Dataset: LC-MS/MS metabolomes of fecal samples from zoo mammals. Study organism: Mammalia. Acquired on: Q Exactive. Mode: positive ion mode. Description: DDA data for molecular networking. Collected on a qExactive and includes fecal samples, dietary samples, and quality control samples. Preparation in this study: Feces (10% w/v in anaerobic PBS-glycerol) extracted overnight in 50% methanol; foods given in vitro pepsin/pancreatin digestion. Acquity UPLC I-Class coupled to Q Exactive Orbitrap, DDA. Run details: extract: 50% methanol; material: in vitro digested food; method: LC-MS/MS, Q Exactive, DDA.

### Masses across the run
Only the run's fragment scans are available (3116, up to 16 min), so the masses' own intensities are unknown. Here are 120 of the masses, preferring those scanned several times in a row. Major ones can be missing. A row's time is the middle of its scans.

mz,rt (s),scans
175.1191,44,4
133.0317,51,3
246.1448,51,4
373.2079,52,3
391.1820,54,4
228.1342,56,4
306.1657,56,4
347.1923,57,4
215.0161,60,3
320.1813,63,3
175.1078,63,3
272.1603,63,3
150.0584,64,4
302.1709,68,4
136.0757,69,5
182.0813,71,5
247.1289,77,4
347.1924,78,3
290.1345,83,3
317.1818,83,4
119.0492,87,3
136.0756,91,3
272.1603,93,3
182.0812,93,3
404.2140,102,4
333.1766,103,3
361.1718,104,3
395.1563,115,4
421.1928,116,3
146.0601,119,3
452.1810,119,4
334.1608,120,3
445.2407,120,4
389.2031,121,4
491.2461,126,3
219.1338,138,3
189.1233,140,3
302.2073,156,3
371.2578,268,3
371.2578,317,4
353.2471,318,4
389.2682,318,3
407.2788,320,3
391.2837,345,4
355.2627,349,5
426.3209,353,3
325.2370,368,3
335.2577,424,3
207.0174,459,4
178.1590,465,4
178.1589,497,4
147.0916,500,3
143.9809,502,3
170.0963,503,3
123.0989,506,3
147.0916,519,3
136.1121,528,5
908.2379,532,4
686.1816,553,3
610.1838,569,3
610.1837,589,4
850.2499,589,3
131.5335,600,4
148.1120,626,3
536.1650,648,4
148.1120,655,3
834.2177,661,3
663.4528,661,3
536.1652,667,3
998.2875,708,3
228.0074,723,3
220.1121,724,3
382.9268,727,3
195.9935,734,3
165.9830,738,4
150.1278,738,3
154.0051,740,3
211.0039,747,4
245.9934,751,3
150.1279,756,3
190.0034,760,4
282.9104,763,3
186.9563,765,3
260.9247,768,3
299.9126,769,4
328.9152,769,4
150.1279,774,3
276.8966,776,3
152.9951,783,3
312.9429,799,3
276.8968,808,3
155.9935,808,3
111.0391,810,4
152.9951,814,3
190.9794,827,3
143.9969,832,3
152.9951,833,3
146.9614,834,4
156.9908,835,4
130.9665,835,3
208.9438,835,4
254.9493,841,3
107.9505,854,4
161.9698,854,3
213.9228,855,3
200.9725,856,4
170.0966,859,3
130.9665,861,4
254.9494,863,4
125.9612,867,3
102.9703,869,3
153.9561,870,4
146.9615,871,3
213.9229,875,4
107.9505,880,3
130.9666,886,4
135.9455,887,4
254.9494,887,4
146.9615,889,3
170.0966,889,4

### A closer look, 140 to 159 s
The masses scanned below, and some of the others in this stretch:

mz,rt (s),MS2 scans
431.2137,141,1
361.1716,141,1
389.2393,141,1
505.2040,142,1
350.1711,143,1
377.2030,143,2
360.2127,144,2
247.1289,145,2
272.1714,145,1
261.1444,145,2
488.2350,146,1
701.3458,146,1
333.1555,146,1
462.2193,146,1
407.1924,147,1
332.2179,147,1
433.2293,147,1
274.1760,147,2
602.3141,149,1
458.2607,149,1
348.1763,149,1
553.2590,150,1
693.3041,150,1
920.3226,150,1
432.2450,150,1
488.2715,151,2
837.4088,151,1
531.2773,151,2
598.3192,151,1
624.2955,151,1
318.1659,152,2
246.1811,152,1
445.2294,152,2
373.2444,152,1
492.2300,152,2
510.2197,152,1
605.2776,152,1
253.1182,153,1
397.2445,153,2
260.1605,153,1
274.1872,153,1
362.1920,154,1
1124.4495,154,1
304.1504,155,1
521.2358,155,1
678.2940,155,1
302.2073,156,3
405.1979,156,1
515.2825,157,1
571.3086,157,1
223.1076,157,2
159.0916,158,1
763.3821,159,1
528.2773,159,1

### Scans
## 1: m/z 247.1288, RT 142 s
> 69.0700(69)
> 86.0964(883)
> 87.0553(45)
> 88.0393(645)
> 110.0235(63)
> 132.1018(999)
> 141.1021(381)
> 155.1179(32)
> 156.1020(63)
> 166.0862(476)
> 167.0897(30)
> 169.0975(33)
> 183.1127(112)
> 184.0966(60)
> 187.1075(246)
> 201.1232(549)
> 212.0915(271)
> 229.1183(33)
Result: Level 2: aspartylleucine | C10H18N2O5 | [M+H]+ | C(N)(CC(=O)O)C(=O)NC(CC(C)C)C(=O)O Isomers are not excluded.
Peaks:
69.0700 = C5H9+
86.0964 = C5H12N+
87.0553 = C3H7N2O+
88.0393 = C3H6NO2+
110.0235 = C5H4NO2+
132.1018 = C6H14NO2+
141.1021 = C7H13N2O+
155.1179 = C8H15N2O+
156.1020 = C8H14NO2+
166.0862 = C9H12NO2+
169.0975 = C8H13N2O2+
183.1127 = C9H15N2O2+
184.0966 = C9H14NO3+
187.1075 = C8H15N2O3+
201.1232 = C9H17N2O3+
212.0915 = C10H14NO4+
229.1183 = C10H17N2O4+

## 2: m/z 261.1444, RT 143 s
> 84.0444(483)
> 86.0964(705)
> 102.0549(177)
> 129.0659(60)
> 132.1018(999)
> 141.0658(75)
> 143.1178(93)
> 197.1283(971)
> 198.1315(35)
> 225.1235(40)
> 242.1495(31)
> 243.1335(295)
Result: C11H21N2O5+; most likely C11H20N2O5 as [M+H]+. No structure assigned.
Peaks:
84.0444 = C4H6NO+
86.0964 = C5H12N+
102.0549 = C4H8NO2+
129.0659 = C5H9N2O2+
132.1018 = C6H14NO2+
141.0658 = C6H9N2O2+
143.1178 = C7H15N2O+
197.1283 = C10H17N2O2+
243.1335 = C11H19N2O4+
Ranked candidates for C11H20N2O5 [M+H]+:
glutamylisoleucine, CCC(C)C(NC(=O)C(N)CCC(=O)O)C(=O)O: 43%
Glu-Leu, CC(C)CC(NC(=O)C(N)CCC(=O)O)C(=O)O: 3%
gamma-Glu-Ile, CCC(C)C(NC(=O)CCC(N)C(=O)O)C(=O)O: 3%
something else: 51%

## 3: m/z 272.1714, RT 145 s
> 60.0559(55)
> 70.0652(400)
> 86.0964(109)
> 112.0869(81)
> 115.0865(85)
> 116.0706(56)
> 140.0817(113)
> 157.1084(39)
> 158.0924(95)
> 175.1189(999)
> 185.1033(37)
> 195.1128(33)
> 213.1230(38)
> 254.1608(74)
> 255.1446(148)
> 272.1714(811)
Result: Level 3: C11H21N5O3 | [M+H]+ | Prolylarginine or isomer | N=C(N)NCCCC(NC(=O)C1CCCN1)C(=O)O.
Peaks:
70.0652 = C4H8N+
112.0869 = C5H10N3+
115.0865 = C5H11N2O+
116.0706 = C5H10NO2+
140.0817 = C6H10N3O+
157.1084 = C6H13N4O+
158.0924 = C6H12N3O2+
175.1189 = C6H15N4O2+
195.1128 = C10H15N2O2+
213.1230 = C10H17N2O3+
254.1608 = C11H20N5O2+
255.1446 = C11H19N4O3+
272.1714 = C11H22N5O3+ (precursor)

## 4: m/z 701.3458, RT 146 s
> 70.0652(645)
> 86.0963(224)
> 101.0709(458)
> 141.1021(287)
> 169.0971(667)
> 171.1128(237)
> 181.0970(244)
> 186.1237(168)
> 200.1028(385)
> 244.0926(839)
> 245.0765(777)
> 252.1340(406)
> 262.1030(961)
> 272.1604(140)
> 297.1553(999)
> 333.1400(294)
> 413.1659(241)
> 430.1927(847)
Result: C29H49N8O12+; most likely C29H48N8O12 as [M+H]+. No structure assigned.
Peaks:
70.0652 = C4H8N+
86.0963 = C5H12N+
101.0709 = C4H9N2O+
141.1021 = C7H13N2O+
169.0971 = C8H13N2O2+
171.1128 = C8H15N2O2+
181.0970 = C9H13N2O2+
186.1237 = C8H16N3O2+
200.1028 = C8H14N3O3+
244.0926 = C9H14N3O5+
245.0765 = C9H13N2O6+
252.1340 = C12H18N3O3+
262.1030 = C9H16N3O6+
272.1604 = C12H22N3O4+
297.1553 = C13H21N4O4+

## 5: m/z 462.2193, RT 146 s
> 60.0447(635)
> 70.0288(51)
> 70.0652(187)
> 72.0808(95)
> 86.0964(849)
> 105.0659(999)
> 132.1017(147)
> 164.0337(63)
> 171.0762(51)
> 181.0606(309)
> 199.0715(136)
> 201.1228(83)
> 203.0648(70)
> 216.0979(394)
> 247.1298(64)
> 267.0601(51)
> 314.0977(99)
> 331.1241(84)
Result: C18H32N5O9+; most likely C18H31N5O9 as [M+H]+. No structure assigned.
Peaks:
60.0447 = C2H6NO+
70.0288 = C3H4NO+
70.0652 = C4H8N+
72.0808 = C4H10N+
86.0964 = C5H12N+
105.0659 = C3H9N2O2+
132.1017 = C6H14NO2+
164.0337 = C8H6NO3+
171.0762 = C7H11N2O3+
181.0606 = C8H9N2O3+
199.0715 = C8H11N2O4+
201.1228 = C9H17N2O3+
216.0979 = C8H14N3O4+
314.0977 = C12H16N3O7+
331.1241 = C12H19N4O7+
Ranked candidates for C18H31N5O9 [M+H]+:
CCC(C)C(NC(=O)C(CC(=O)O)NC(=O)C(CCC(N)=O)NC(=O)C(N)CO)C(=O)O (in silico): 9%
CC(C)CC(NC(=O)C(CC(=O)O)NC(=O)C(CCC(N)=O)NC(=O)C(N)CO)C(=O)O (in silico): 4%
something else: 87%

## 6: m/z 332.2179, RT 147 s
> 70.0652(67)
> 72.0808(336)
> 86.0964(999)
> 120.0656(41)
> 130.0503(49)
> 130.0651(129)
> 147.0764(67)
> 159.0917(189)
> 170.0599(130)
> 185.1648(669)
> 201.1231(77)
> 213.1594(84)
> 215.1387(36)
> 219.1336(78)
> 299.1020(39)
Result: C15H30N3O5+; most likely C15H29N3O5 as [M+H]+. No structure assigned.
Peaks:
70.0652 = C4H8N+
72.0808 = C4H10N+
86.0964 = C5H12N+
120.0656 = C4H10NO3+
130.0503 = C5H8NO3+
130.0651 = C9H8N+
147.0764 = C5H11N2O3+
159.0917 = C10H11N2+
170.0599 = C11H8NO+
185.1648 = C10H21N2O+
201.1231 = C9H17N2O3+
213.1594 = C11H21N2O2+
219.1336 = C9H19N2O4+

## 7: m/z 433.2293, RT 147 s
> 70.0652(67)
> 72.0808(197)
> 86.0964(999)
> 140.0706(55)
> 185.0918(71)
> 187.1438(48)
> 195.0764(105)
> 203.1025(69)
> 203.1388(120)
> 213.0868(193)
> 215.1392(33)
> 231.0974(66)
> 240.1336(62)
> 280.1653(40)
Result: C18H33N4O8+; most likely C18H32N4O8 as [M+H]+. No structure assigned.
Peaks:
70.0652 = C4H8N+
72.0808 = C4H10N+
86.0964 = C5H12N+
140.0706 = C7H10NO2+
185.0918 = C8H13N2O3+
187.1438 = C9H19N2O2+
195.0764 = C9H11N2O3+
203.1025 = C8H15N2O4+
203.1388 = C9H19N2O3+
213.0868 = C9H13N2O4+
231.0974 = C9H15N2O5+
240.1336 = C11H18N3O3+
Ranked candidates for C18H32N4O8 [M+H]+:
CCC(C)C(NC(=O)C(NC(=O)C(N)CCC(=O)O)C(C)O)C(=O)NC(C)C(=O)O (in silico): 10%
something else: 90%

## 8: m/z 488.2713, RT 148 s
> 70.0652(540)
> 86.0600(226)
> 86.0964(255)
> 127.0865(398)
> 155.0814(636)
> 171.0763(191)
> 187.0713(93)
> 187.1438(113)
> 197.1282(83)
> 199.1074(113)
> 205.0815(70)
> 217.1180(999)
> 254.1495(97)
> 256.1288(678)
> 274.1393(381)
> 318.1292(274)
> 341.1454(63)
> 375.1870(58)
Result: C21H38N5O8+; most likely C21H37N5O8 as [M+H]+. No structure assigned.
Peaks:
70.0652 = C4H8N+
86.0600 = C4H8NO+
86.0964 = C5H12N+
127.0865 = C6H11N2O+
155.0814 = C7H11N2O2+
171.0763 = C7H11N2O3+
187.0713 = C7H11N2O4+
187.1438 = C9H19N2O2+
197.1282 = C10H17N2O2+
199.1074 = C9H15N2O3+
205.0815 = C7H13N2O5+
217.1180 = C9H17N2O4+
254.1495 = C12H20N3O3+
256.1288 = C11H18N3O4+
274.1393 = C11H20N3O5+
318.1292 = C12H20N3O7+
341.1454 = C14H21N4O6+
375.1870 = C15H27N4O7+

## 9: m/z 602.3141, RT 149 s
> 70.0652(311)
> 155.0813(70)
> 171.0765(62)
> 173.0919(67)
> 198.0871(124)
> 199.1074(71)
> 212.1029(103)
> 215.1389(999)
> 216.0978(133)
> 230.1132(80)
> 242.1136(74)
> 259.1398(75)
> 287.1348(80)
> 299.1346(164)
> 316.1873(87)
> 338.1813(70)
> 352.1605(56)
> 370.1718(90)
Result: C25H44N7O10+; most likely C25H43N7O10 as [M+H]+. No structure assigned.
Peaks:
70.0652 = C4H8N+
155.0813 = C7H11N2O2+
171.0765 = C7H11N2O3+
173.0919 = C7H13N2O3+
198.0871 = C8H12N3O3+
199.1074 = C9H15N2O3+
212.1029 = C9H14N3O3+
215.1389 = C10H19N2O3+
216.0978 = C8H14N3O4+
230.1132 = C9H16N3O4+
242.1136 = C10H16N3O4+
259.1398 = C10H19N4O4+
287.1348 = C11H19N4O5+

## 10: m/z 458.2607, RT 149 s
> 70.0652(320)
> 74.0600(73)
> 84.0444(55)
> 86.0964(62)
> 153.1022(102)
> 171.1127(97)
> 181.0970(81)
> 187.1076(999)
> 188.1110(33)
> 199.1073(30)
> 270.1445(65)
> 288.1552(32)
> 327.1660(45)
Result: C20H36N5O7+; most likely C20H35N5O7 as [M+H]+. No structure assigned. Likely class: Polypeptides.
Peaks:
70.0652 = C4H8N+
74.0600 = C3H8NO+
84.0444 = C4H6NO+
86.0964 = C5H12N+
153.1022 = C8H13N2O+
171.1127 = C8H15N2O2+
181.0970 = C9H13N2O2+
187.1076 = C8H15N2O3+
270.1445 = C12H20N3O4+
327.1660 = C14H23N4O5+

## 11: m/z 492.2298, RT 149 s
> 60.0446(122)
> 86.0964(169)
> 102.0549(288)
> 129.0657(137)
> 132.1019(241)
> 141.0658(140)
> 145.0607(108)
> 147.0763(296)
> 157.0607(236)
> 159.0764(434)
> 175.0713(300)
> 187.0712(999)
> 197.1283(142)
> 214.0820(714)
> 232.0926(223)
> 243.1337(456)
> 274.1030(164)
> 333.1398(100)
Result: C19H34N5O10+; most likely C19H33N5O10 as [M+H]+. No structure assigned.
Peaks:
60.0446 = C2H6NO+
86.0964 = C5H12N+
102.0549 = C4H8NO2+
129.0657 = C5H9N2O2+
132.1019 = C6H14NO2+
141.0658 = C6H9N2O2+
145.0607 = C5H9N2O3+
147.0763 = C5H11N2O3+
157.0607 = C6H9N2O3+
159.0764 = C6H11N2O3+
175.0713 = C6H11N2O4+
187.0712 = C7H11N2O4+
197.1283 = C10H17N2O2+
214.0820 = C8H12N3O4+
232.0926 = C8H14N3O5+
243.1337 = C11H19N2O4+
274.1030 = C10H16N3O6+
333.1398 = C12H21N4O7+
Ranked candidates for C19H33N5O10 [M+H]+:
CC(C)CC(NC(=O)C(CCC(=O)O)NC(=O)CNC(=O)C(CO)NC(=O)C(N)CO)C(=O)O (in silico): 12%
something else: 88%

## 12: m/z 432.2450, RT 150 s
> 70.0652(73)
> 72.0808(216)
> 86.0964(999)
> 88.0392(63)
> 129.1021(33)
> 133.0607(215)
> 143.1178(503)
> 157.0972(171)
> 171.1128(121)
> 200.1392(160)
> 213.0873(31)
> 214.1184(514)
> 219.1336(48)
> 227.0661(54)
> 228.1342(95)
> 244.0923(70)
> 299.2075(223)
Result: C18H34N5O7+; most likely C18H33N5O7 as [M+H]+. No structure assigned. Likely class: Polypeptides.
Peaks:
70.0652 = C4H8N+
72.0808 = C4H10N+
86.0964 = C5H12N+
88.0392 = C3H6NO2+
133.0607 = C4H9N2O3+
143.1178 = C7H15N2O+
157.0972 = C7H13N2O2+
171.1128 = C8H15N2O2+
200.1392 = C9H18N3O2+
214.1184 = C9H16N3O3+
219.1336 = C9H19N2O4+
227.0661 = C9H11N2O5+
228.1342 = C10H18N3O3+
244.0923 = C9H14N3O5+
299.2075 = C14H27N4O3+

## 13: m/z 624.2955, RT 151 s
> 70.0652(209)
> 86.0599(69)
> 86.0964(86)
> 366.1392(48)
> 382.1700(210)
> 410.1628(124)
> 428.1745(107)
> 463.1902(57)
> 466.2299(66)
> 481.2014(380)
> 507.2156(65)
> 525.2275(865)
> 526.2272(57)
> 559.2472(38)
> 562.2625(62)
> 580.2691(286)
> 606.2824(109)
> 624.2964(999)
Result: Appears at about the same time as scan 9, and the two masses fit one molecule, C25H43N7O10, as [M+H]+ there and [M+Na]+ here. The ion is then C25H43N7NaO10+.
Peaks:
70.0652 = C4H8N+
86.0599 = C4H8NO+
86.0964 = C5H12N+
410.1628 = C12H24N7O9+
463.1902 = C18H28N6NaO7+
481.2014 = C18H30N6NaO8+
507.2156 = C20H32N6NaO8+
525.2275 = C20H34N6NaO9+
580.2691 = C23H39N7NaO9+
624.2964 = C25H43N7NaO10+ (precursor)

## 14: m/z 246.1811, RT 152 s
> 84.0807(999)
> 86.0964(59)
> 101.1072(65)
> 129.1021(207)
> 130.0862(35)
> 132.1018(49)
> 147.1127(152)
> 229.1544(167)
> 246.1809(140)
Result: C11H24N3O3+; most likely C11H23N3O3 as [M+H]+. No structure assigned. Likely class: Carboxylic acids and derivatives.
Peaks:
84.0807 = C5H10N+
86.0964 = C5H12N+
101.1072 = C5H13N2+
129.1021 = C6H13N2O+
132.1018 = C6H14NO2+
147.1127 = C6H15N2O2+
229.1544 = C11H21N2O3+
246.1809 = C11H24N3O3+ (precursor)

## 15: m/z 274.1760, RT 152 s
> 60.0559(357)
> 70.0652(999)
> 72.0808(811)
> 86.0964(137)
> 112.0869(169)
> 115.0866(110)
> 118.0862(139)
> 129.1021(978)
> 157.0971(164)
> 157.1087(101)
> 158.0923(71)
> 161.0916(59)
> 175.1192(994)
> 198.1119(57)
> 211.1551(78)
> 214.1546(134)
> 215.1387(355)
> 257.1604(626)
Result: C12H24N3O4+; most likely C12H23N3O4 as [M+H]+. No structure assigned.
Peaks:
70.0652 = C4H8N+
72.0808 = C4H10N+
86.0964 = C5H12N+
112.0869 = C5H10N3+
115.0866 = C5H11N2O+
118.0862 = C5H12NO2+
129.1021 = C6H13N2O+
157.0971 = C7H13N2O2+
158.0923 = C6H12N3O2+
161.0916 = C6H13N2O3+
198.1119 = C10H16NO3+
214.1546 = C10H20N3O2+
215.1387 = C10H19N2O3+

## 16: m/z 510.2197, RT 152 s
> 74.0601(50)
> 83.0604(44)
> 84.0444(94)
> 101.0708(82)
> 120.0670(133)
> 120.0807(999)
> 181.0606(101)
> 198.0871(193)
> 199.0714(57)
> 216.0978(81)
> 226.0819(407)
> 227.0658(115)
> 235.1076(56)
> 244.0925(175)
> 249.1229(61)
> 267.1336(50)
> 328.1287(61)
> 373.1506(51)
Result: C22H32N5O9+; most likely C22H31N5O9 as [M+H]+. No structure assigned. Likely class: Polypeptides.
Peaks:
74.0601 = C3H8NO+
83.0604 = C4H7N2+
84.0444 = C4H6NO+
101.0708 = C4H9N2O+
120.0807 = C8H10N+
181.0606 = C8H9N2O3+
198.0871 = C8H12N3O3+
199.0714 = C8H11N2O4+
216.0978 = C8H14N3O4+
226.0819 = C9H12N3O4+
227.0658 = C9H11N2O5+
235.1076 = C12H15N2O3+
244.0925 = C9H14N3O5+
249.1229 = C13H17N2O3+
267.1336 = C13H19N2O4+
328.1287 = C17H18N3O4+
373.1506 = C18H21N4O5+
Ranked candidates for C22H31N5O9 [M+H]+:
CC(O)C(NC(=O)C(Cc1ccccc1)NC(=O)C(CC(=O)O)NC(=O)C(N)CCC(N)=O)C(=O)O (in silico): 19%
something else: 81%

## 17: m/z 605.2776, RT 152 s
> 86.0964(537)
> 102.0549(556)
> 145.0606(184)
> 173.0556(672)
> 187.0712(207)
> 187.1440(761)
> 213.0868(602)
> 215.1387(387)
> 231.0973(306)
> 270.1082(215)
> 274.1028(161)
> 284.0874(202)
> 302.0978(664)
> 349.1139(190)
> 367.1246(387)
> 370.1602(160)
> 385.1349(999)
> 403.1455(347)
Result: C24H41N6O12+; most likely C24H40N6O12 as [M+H]+. No structure assigned.
Peaks:
86.0964 = C5H12N+
102.0549 = C4H8NO2+
145.0606 = C5H9N2O3+
173.0556 = C6H9N2O4+
187.0712 = C7H11N2O4+
187.1440 = C9H19N2O2+
213.0868 = C9H13N2O4+
215.1387 = C10H19N2O3+
231.0973 = C9H15N2O5+
270.1082 = C11H16N3O5+
274.1028 = C10H16N3O6+
284.0874 = C11H14N3O6+
302.0978 = C11H16N3O7+
349.1139 = C14H21O10+
370.1602 = C16H24N3O7+
403.1455 = C15H23N4O9+

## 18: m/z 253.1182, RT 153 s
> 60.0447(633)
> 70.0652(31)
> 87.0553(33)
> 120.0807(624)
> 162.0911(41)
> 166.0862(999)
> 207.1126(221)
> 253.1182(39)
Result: Ser-phe, C12H16N2O4, [M+H]+, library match (level 2). SMILES NC(CO)C(=O)NC(Cc1ccccc1)C(=O)O.
Peaks:
60.0447 = C2H6NO+
70.0652 = C4H8N+
87.0553 = C3H7N2O+
120.0807 = C8H10N+ phenylalanine immonium
162.0911 = C10H12NO+
166.0862 = C9H12NO2+ from *NC(Cc1ccccc1)C(=O)O
207.1126 = C11H15N2O2+
253.1182 = C12H17N2O4+ (precursor)

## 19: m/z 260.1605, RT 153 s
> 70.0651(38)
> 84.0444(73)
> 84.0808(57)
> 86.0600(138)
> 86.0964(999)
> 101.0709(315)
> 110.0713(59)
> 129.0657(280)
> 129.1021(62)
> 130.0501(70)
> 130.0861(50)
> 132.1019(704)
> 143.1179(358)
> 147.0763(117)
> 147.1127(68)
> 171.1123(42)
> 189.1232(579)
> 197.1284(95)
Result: The ion is C11H22N3O4+.
Peaks:
84.0444 = C4H6NO+
84.0808 = C5H10N+
86.0600 = C4H8NO+
86.0964 = C5H12N+
101.0709 = C4H9N2O+
110.0713 = C5H8N3+
129.0657 = C5H9N2O2+
129.1021 = C6H13N2O+
130.0501 = C5H8NO3+
130.0861 = C6H12NO2+
132.1019 = C6H14NO2+
143.1179 = C7H15N2O+
147.0763 = C5H11N2O3+
147.1127 = C6H15N2O2+
171.1123 = C8H15N2O2+
189.1232 = C8H17N2O3+
197.1284 = C10H17N2O2+

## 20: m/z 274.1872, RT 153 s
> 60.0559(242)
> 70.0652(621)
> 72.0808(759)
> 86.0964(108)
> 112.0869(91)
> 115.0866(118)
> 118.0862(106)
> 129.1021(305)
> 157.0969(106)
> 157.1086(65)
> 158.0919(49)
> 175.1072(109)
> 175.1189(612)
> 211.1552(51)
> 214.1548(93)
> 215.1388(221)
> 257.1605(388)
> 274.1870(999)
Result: C11H24N5O3+; most likely C11H23N5O3 as [M+H]+. No structure assigned.
Peaks:
70.0652 = C4H8N+
72.0808 = C4H10N+
86.0964 = C5H12N+
112.0869 = C5H10N3+
115.0866 = C5H11N2O+
118.0862 = C5H12NO2+
129.1021 = C6H13N2O+
157.0969 = C7H13N2O2+
157.1086 = C6H13N4O+
158.0919 = C6H12N3O2+
175.1072 = C7H15N2O3+
175.1189 = C6H15N4O2+
211.1552 = C10H19N4O+
214.1548 = C10H20N3O2+
215.1388 = C10H19N2O3+
257.1605 = C11H21N4O3+
274.1870 = C11H24N5O3+ (precursor)

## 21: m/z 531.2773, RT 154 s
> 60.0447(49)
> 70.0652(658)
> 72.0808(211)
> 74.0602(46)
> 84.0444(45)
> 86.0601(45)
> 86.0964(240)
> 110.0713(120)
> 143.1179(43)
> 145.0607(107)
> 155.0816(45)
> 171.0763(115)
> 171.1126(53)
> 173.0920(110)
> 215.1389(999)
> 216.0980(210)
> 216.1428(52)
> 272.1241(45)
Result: C22H39N6O9+; most likely C22H38N6O9 as [M+H]+. No structure assigned. Likely class: Carboxylic acids and derivatives.
Peaks:
60.0447 = C2H6NO+
70.0652 = C4H8N+
72.0808 = C4H10N+
74.0602 = C3H8NO+
84.0444 = C4H6NO+
86.0601 = C4H8NO+
86.0964 = C5H12N+
110.0713 = C5H8N3+
143.1179 = C7H15N2O+
145.0607 = C5H9N2O3+
155.0816 = C7H11N2O2+
171.0763 = C7H11N2O3+
171.1126 = C8H15N2O2+
173.0920 = C7H13N2O3+
215.1389 = C10H19N2O3+
216.0980 = C8H14N3O4+
272.1241 = C11H18N3O5+

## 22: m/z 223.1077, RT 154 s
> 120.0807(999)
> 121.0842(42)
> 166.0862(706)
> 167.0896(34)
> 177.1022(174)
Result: [M+H]+, C11H14N2O3, NCC(=O)NC(Cc1ccccc1)C(=O)O, Glycyl-L-phenylalanine [level 2] Isomers are not excluded.
Peaks:
120.0807 = C8H10N+ phenylalanine immonium
166.0862 = C9H12NO2+ from *NC(Cc1ccccc1)C(=O)O
177.1022 = C10H13N2O+

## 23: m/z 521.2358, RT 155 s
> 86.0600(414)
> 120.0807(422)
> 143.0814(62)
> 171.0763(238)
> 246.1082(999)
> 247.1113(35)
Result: The ion is C23H33N6O8+.
Peaks:
86.0600 = C4H8NO+
120.0807 = C8H10N+
143.0814 = C6H11N2O2+
171.0763 = C7H11N2O3+
246.1082 = C9H16N3O5+

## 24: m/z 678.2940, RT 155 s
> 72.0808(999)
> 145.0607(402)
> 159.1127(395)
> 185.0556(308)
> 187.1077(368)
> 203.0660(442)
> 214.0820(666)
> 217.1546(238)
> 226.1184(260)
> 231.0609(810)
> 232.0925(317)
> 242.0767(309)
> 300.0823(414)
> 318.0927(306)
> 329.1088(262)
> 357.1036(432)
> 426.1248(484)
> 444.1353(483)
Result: C26H44N7O14+; most likely C26H43N7O14 as [M+H]+. No structure assigned.
Peaks:
72.0808 = C4H10N+
145.0607 = C5H9N2O3+
159.1127 = C7H15N2O2+
185.0556 = C7H9N2O4+
187.1077 = C8H15N2O3+
203.0660 = C7H11N2O5+
214.0820 = C8H12N3O4+
217.1546 = C10H21N2O3+
226.1184 = C10H16N3O3+
231.0609 = C8H11N2O6+
232.0925 = C8H14N3O5+
242.0767 = C9H12N3O5+
300.0823 = C11H14N3O7+
318.0927 = C11H16N3O8+

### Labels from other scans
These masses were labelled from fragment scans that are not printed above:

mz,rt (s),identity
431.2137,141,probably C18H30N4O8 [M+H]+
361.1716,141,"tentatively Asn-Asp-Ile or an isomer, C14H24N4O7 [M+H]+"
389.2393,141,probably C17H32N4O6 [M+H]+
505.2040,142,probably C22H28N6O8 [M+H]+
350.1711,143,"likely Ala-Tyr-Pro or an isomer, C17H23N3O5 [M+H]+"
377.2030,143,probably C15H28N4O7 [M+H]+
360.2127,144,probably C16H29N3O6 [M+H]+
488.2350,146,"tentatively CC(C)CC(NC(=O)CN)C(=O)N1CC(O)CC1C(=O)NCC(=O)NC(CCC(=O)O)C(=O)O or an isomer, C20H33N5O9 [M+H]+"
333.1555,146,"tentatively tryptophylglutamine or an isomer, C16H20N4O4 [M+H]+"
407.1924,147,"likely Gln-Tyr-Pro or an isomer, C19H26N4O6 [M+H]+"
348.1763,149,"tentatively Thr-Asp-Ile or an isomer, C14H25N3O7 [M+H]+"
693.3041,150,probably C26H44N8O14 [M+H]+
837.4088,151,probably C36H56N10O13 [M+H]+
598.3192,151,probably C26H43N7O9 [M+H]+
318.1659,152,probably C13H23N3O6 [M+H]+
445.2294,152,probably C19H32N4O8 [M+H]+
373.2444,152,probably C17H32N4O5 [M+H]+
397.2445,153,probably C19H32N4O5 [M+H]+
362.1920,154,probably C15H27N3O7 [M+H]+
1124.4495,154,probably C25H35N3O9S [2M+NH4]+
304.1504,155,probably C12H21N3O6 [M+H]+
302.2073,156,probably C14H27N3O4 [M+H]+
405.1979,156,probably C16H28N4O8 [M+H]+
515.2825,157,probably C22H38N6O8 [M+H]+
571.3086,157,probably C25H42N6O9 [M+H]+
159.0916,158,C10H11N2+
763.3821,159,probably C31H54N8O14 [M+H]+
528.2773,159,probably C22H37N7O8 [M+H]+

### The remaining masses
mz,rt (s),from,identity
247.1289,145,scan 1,"putatively aspartylleucine or an isomer, C10H18N2O5 [M+H]+"
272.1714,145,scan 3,"tentatively Prolylarginine or an isomer, C11H21N5O3 [M+H]+"
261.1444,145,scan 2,probably C11H20N2O5 [M+H]+
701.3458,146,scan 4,probably C29H48N8O12 [M+H]+
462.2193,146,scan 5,probably C18H31N5O9 [M+H]+
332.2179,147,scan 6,probably C15H29N3O5 [M+H]+
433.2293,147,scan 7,probably C18H32N4O8 [M+H]+
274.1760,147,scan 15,probably C12H23N3O4 [M+H]+
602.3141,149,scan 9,probably C25H43N7O10 [M+H]+
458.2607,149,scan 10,probably C20H35N5O7 [M+H]+
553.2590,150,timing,probably [M+Na]+ of the molecule that gives 531.2773 (C22H38N6O9)
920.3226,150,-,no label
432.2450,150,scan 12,probably C18H33N5O7 [M+H]+
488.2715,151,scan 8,probably C21H37N5O8 [M+H]+
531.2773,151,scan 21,probably C22H38N6O9 [M+H]+
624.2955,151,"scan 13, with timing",probably [M+Na]+ of the molecule that gives 602.3141 (C25H43N7O10)
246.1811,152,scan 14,probably C11H23N3O3 [M+H]+
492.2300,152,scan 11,probably C19H33N5O10 [M+H]+
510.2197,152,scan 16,probably C22H31N5O9 [M+H]+
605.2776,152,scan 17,probably C24H40N6O12 [M+H]+
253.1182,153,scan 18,"putatively Ser-phe, C12H16N2O4 [M+H]+"
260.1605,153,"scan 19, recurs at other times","C11H22N3O4+ (perhaps background, or a peak's tail)"
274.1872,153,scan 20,probably C11H23N5O3 [M+H]+
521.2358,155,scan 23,C23H33N6O8+
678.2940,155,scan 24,probably C26H43N7O14 [M+H]+
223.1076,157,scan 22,"putatively Glycyl-L-phenylalanine, C11H14N2O3 [M+H]+"

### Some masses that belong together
- At 149 s, 2 masses probably come from one molecule, C25H43N7O10: 602.3141 [M+H]+ and 624.2955 [M+Na]+.
- At 151 s, 2 masses probably come from one molecule, C22H38N6O9: 531.2773 [M+H]+ and 553.2590 [M+Na]+.